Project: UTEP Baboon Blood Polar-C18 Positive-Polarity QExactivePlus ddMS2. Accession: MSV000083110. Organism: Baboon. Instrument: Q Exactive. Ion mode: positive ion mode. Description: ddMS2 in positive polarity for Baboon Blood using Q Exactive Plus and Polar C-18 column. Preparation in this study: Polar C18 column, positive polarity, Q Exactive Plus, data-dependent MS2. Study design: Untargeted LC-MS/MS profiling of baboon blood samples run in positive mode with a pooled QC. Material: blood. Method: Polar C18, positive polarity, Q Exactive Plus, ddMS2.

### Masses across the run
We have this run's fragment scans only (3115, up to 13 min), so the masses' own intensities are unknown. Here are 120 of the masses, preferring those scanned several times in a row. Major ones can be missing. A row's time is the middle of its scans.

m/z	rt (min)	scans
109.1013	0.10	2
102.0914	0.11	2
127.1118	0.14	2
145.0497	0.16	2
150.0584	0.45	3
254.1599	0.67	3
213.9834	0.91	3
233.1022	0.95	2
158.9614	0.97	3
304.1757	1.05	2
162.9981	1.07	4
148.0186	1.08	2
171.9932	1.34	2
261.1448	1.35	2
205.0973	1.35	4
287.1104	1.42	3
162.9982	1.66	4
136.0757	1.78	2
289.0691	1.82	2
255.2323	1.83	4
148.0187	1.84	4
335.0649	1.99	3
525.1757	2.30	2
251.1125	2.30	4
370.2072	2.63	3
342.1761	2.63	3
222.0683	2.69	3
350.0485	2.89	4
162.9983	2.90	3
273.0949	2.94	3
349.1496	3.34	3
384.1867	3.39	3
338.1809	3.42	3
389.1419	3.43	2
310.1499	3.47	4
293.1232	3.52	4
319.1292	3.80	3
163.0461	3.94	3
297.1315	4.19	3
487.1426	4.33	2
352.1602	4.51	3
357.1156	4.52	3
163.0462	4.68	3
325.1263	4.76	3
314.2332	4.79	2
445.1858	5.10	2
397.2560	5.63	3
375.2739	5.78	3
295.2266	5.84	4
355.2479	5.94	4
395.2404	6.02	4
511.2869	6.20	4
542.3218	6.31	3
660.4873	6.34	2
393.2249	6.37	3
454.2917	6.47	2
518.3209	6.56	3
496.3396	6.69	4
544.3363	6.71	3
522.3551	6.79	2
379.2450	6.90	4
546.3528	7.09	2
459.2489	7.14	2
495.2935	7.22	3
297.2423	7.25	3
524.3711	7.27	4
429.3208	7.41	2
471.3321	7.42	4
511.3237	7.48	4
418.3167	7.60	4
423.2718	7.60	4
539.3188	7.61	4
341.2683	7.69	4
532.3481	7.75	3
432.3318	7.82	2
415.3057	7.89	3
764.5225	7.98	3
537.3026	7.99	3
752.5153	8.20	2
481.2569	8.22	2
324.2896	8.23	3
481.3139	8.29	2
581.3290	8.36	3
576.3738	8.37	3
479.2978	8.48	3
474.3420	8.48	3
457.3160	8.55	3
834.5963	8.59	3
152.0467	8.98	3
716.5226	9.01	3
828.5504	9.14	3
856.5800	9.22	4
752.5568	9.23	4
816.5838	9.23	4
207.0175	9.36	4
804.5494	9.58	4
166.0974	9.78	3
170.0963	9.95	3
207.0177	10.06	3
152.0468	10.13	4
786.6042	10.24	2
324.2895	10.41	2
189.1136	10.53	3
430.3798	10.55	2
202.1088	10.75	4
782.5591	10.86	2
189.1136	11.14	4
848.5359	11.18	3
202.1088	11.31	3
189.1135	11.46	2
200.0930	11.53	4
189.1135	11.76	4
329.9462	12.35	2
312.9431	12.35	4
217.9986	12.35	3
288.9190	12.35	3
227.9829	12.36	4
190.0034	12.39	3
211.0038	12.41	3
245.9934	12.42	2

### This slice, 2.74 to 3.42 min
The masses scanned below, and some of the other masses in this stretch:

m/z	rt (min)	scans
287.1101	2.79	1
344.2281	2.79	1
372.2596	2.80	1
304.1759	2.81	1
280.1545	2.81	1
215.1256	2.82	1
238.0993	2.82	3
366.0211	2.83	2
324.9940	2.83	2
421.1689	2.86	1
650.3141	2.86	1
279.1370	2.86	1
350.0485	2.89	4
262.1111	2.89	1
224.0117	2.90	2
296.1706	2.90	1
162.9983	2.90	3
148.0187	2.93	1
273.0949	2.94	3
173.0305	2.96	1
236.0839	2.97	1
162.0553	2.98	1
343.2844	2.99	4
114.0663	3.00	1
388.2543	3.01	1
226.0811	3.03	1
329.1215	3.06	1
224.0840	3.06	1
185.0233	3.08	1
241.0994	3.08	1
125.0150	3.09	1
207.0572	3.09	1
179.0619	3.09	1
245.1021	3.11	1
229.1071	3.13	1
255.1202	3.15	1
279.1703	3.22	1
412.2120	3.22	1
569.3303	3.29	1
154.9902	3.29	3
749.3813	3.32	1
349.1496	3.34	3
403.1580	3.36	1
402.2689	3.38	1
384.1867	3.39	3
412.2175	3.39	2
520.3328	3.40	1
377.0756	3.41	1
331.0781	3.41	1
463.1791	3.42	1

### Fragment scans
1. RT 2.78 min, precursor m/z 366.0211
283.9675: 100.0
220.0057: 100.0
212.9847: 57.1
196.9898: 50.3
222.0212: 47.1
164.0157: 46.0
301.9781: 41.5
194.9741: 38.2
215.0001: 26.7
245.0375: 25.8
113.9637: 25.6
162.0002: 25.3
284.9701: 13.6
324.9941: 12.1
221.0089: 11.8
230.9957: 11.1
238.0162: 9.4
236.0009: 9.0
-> Likely iron adduct ion: FeC13H16N3O4S+.

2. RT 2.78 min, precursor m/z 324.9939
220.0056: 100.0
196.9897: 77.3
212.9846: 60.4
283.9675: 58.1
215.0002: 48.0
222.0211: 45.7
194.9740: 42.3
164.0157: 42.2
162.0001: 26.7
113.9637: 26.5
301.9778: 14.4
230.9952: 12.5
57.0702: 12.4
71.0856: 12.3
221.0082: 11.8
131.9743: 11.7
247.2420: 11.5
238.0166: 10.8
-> Likely iron adduct ion: FeC11H13N2O4S+.

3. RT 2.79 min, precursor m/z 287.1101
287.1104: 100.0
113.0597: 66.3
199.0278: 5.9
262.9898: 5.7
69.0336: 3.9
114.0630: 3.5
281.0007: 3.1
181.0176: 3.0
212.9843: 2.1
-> Fragments with one fitting formula: 113.0597 C6H9O2+, 69.0336 C4H5O+. Ranked ion formulas (unconfirmed): C17H19O2S+ 0.14; C11H20NaO7+ 0.12. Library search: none.

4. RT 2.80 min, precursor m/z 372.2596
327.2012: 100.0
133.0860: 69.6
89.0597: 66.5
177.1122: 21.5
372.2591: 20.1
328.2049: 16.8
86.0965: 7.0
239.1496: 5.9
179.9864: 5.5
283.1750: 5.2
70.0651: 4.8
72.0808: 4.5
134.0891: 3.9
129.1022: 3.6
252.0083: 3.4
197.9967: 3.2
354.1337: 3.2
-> Losses from the precursor: C2H7N to 327.2012. Fragments: 327.2012 C14H31O8+, 283.1750 C12H27O7+, 239.1496 C10H23O6+, 177.1122 C8H17O4+, 133.0860 C6H13O3+, 89.0597 C4H9O2+. C16H38NO8+; most likely C16H34O8 as [M+NH4]+. No structure assigned. Class: Organooxygen compounds.

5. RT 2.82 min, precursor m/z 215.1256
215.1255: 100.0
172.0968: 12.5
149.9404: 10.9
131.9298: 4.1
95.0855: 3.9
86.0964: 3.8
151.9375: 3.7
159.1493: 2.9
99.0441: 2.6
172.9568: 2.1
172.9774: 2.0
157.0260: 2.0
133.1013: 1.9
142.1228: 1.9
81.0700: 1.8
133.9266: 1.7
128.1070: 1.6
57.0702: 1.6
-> Fragments with one fitting formula: 172.0968 C8H14NO3+, 142.1228 C8H16NO+, 86.0964 C5H12N+, 57.0702 C4H9+. Commonly read as 86.0964 (leucine or isoleucine immonium), though other structures fit. Formula: undetermined. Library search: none.

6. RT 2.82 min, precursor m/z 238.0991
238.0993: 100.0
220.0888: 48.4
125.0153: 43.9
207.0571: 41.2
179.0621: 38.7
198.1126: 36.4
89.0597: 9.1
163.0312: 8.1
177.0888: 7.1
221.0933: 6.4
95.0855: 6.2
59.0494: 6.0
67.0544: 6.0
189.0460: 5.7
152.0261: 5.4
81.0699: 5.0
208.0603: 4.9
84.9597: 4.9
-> Losses from the precursor: H2O to 220.0888, CH5N to 207.0571. Likely Ketamine, CNC1(c2ccccc2Cl)CCCCC1=O (C13H16ClNO, [M+H]+).
Structure candidates for C13H16ClNO [M+H]+, most likely first: Ketamine, CNC1(c2ccccc2Cl)CCCCC1=O (0.82) | 1-(2-Chloro-N-methylbenzimidoyl)cyclopentanol, CN=C(c1ccccc1Cl)C1(O)CCCC1 (0.05) | 1-(2-chlorophenyl)-2-methyliminocyclohexan-1-ol, CN=C1CCCCC1(O)c1ccccc1Cl (0.04) | something else (0.09)

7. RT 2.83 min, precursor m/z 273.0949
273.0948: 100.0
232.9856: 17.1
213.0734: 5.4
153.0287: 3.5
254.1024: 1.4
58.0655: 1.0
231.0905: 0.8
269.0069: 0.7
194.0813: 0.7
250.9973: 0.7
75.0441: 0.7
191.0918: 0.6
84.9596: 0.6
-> Losses from the precursor: C2H4O2 to 213.0734. Tentative composition C10H18NaO7+. This ion alone may not settle the call.

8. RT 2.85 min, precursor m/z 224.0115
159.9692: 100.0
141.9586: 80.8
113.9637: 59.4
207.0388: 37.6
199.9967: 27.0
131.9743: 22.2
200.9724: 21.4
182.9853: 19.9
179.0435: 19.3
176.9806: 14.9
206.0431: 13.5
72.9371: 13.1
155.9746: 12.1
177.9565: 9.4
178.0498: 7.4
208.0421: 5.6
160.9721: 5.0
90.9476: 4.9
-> Reads as inorganic or metal-containing ion.

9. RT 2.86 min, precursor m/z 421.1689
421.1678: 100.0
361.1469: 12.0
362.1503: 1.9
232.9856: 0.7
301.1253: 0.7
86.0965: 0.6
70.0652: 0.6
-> Losses from the precursor: C2H4O2 to 361.1469. Fragments with one fitting formula: 86.0965 C5H12N+. Formula: undetermined. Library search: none.

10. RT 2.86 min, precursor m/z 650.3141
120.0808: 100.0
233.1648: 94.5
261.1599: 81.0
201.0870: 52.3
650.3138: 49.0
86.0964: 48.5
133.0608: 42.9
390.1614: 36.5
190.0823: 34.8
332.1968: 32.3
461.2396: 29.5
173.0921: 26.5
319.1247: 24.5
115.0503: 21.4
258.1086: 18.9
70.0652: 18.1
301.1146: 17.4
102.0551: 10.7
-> Fragments with one fitting formula: 173.0921 C7H13N2O3+, 120.0808 C8H10N+, 115.0503 C4H7N2O2+, 86.0964 C5H12N+, 70.0652 C4H8N+. Commonly read as 120.0808 (phenylalanine immonium), 86.0964 (leucine or isoleucine immonium), 70.0652 (proline immonium), though other structures fit. Ranked ion formulas (unconfirmed): C29H44N7O10+ 0.25; C28H48N3O14+ 0.16. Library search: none.

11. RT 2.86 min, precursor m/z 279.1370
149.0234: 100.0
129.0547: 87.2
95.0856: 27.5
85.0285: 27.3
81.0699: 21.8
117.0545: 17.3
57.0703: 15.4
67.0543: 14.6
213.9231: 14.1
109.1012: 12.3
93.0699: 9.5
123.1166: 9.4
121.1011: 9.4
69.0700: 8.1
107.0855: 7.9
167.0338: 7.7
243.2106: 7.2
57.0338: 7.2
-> Tentative composition C11H23N2O4S+. This ion alone may not settle the call.

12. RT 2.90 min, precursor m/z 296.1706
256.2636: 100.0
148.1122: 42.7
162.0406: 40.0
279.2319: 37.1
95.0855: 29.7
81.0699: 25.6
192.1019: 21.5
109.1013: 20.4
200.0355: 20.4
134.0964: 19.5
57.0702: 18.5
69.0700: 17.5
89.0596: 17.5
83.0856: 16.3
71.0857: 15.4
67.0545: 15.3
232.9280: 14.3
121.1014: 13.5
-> Tentative composition C12H26NO7+. The call may need more than this one scan.

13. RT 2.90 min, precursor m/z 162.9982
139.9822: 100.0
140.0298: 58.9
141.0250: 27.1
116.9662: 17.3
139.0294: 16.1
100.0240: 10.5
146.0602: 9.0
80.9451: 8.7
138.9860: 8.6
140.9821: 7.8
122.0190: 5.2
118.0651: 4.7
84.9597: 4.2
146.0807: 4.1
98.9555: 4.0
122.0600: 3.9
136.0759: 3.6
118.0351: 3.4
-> Reads as inorganic or metal-containing ion.

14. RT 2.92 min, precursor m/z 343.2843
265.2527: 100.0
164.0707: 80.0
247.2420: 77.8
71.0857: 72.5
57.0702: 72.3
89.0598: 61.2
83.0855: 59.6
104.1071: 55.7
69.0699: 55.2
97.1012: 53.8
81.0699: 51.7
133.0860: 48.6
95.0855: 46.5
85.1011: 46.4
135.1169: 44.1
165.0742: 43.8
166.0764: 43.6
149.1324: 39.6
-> Fragments with one fitting formula: 104.1071 C5H14NO+, 89.0598 C4H9O2+, 83.0855 C6H11+, 71.0857 C5H11+, 57.0702 C4H9+. Commonly read as 104.1071 (choline), 89.0598 (polyethylene glycol unit), though other structures fit. Formula: undetermined. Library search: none.

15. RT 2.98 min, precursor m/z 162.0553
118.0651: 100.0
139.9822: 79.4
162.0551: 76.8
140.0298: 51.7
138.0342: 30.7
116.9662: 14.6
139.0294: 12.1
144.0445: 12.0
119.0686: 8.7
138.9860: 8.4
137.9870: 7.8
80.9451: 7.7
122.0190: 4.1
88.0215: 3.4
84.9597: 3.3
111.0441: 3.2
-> Losses from the precursor: H2O to 144.0445, CO2 to 118.0651. [M+H]+ of C9H7NO2; a weak lead is Indole-3-carboxylic acid, O=C(O)c1c[nH]c2ccccc12 or something close to it.

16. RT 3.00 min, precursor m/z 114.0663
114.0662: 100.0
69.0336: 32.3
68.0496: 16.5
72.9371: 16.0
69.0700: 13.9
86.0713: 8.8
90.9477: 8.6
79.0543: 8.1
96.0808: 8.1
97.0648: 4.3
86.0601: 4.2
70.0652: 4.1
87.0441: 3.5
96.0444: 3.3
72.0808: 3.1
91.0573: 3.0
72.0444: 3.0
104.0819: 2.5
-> Losses from the precursor: CO to 86.0713. Fragment formulas: 86.0713 C3H8N3+, 72.0444 C3H6NO+. Tentative composition C4H8N3O+.

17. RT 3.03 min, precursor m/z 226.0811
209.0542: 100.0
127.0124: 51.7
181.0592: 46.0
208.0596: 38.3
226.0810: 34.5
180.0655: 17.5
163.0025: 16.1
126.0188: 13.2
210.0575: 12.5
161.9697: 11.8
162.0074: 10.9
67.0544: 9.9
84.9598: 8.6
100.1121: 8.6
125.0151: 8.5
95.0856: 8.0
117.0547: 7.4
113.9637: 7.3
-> Losses from the precursor: NH3 to 209.0542, CH3NO to 181.0592. Fragments with one fitting formula: 126.0188 C5H4NO3+, 117.0547 C5H9O3+, 67.0544 C5H7+. Formula: undetermined. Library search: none.

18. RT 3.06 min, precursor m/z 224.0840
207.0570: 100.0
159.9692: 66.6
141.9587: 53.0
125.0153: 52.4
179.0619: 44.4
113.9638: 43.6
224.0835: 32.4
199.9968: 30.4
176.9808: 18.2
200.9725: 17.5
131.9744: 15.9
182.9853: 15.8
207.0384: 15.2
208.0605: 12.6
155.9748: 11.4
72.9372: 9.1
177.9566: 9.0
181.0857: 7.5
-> Losses from the precursor: NH3 to 207.0570, CH3NO to 179.0619. Composition C12H15ClNO+; not identified further. Much of the strong signal is not assigned to this ion.

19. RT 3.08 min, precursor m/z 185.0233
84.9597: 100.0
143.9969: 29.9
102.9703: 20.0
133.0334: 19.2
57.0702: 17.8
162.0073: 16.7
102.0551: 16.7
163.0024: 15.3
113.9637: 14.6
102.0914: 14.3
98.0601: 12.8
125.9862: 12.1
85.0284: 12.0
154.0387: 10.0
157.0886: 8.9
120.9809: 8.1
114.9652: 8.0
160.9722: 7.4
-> Formula: undetermined. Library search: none.

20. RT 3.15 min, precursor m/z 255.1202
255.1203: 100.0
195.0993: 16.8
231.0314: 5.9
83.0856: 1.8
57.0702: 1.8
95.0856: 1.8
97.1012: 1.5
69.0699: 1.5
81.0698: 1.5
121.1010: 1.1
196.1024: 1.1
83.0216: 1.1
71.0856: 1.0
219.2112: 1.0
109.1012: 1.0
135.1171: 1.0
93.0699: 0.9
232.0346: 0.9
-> C11H20NaO5+; most likely C11H20O5 as [M+Na]+. No structure assigned.

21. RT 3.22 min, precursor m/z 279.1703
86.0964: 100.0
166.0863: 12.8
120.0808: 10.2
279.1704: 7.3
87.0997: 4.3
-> Fragments: 166.0863 C9H12NO2+, 120.0808 C8H10N+, 86.0964 C5H12N+. [M+H]+ of C15H22N2O3; a weak lead is H-Leu-Phe-OH, CC(C)CC(N)C(=O)NC(Cc1ccccc1)C(=O)O or something close to it. Class: Carboxylic acids and derivatives.

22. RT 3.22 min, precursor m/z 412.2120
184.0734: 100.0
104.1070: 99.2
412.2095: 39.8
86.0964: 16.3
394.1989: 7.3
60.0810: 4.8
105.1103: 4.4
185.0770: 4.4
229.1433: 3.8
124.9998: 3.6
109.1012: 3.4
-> Tentatively the lipid LPC 9:1;O (C17H34NO8P, [M+H]+).

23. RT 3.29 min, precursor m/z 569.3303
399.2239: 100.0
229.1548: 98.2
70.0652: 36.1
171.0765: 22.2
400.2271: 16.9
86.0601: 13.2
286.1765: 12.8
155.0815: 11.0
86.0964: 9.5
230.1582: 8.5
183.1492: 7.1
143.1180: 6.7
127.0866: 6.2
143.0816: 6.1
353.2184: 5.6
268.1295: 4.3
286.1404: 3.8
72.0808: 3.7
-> Fragments with one fitting formula: 171.0765 C7H11N2O3+, 155.0815 C7H11N2O2+, 86.0964 C5H12N+, 86.0601 C4H8NO+, 70.0652 C4H8N+. Commonly read as 70.0652 (proline immonium), though other structures fit. Ranked ion formulas (unconfirmed): C26H45N6O8+ 0.35. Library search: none.

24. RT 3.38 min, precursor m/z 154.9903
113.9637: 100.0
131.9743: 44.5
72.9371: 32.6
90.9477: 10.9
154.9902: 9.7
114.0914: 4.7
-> Reads as inorganic or metal-containing ion.

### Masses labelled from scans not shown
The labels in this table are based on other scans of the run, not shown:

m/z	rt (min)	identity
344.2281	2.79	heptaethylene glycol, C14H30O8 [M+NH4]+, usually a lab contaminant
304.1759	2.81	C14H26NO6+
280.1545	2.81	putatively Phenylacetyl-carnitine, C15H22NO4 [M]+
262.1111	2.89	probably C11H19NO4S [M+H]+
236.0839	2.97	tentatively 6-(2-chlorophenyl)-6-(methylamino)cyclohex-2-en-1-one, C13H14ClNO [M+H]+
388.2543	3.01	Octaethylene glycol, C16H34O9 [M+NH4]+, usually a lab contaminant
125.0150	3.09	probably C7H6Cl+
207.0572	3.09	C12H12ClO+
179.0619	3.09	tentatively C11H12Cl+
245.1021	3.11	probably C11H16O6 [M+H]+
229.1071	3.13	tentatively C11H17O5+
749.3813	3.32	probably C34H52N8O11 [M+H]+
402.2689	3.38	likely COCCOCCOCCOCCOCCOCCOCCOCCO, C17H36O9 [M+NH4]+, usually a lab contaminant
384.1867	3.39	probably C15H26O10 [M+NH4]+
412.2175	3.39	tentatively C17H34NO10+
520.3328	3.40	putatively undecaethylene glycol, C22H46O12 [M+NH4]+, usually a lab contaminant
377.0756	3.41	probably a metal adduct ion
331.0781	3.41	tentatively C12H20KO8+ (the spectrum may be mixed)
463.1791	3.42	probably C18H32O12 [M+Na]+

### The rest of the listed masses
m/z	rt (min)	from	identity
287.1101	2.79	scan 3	no label
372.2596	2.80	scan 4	probably C16H34O8 [M+NH4]+
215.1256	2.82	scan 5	no label
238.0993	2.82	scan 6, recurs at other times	likely Ketamine, C13H16ClNO [M+H]+ (perhaps background, or a peak's tail)
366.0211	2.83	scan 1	probably an iron adduct ion
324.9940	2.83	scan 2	probably an iron adduct ion
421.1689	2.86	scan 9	no label
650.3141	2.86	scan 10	no label
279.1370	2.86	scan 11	tentatively C11H23N2O4S+
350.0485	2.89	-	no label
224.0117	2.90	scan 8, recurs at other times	probably an inorganic or metal-containing ion (perhaps background, or a peak's tail)
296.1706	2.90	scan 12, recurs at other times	tentatively C12H26NO7+ (perhaps background, or a peak's tail)
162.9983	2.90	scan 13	probably an inorganic or metal-containing ion
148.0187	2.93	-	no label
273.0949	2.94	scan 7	tentatively C10H18NaO7+
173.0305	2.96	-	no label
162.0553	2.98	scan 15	tentatively Indole-3-carboxylic acid or an isomer, C9H7NO2 [M+H]+
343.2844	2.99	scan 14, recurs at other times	no label (perhaps background, or a peak's tail)
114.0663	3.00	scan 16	tentatively C4H8N3O+
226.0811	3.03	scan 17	no label
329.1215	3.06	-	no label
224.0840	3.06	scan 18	probably C12H15ClNO+ (the spectrum may be mixed)
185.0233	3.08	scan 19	no label
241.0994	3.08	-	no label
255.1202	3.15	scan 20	probably C11H20O5 [M+Na]+
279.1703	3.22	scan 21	tentatively H-Leu-Phe-OH or an isomer, C15H22N2O3 [M+H]+
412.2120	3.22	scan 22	tentatively LPC 9:1;O, C17H34NO8P [M+H]+
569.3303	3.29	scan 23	no label
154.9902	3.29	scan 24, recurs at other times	probably an inorganic or metal-containing ion (perhaps background, or a peak's tail)
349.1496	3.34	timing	probably [M+H-H2O]+ of the molecule that gives 384.1867 (C15H26O10)
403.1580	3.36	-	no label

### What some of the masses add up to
- At 3.39 min, 2 masses probably come from one molecule, C15H26O10: 384.1867 [M+NH4]+ and 349.1496 [M+H-H2O]+.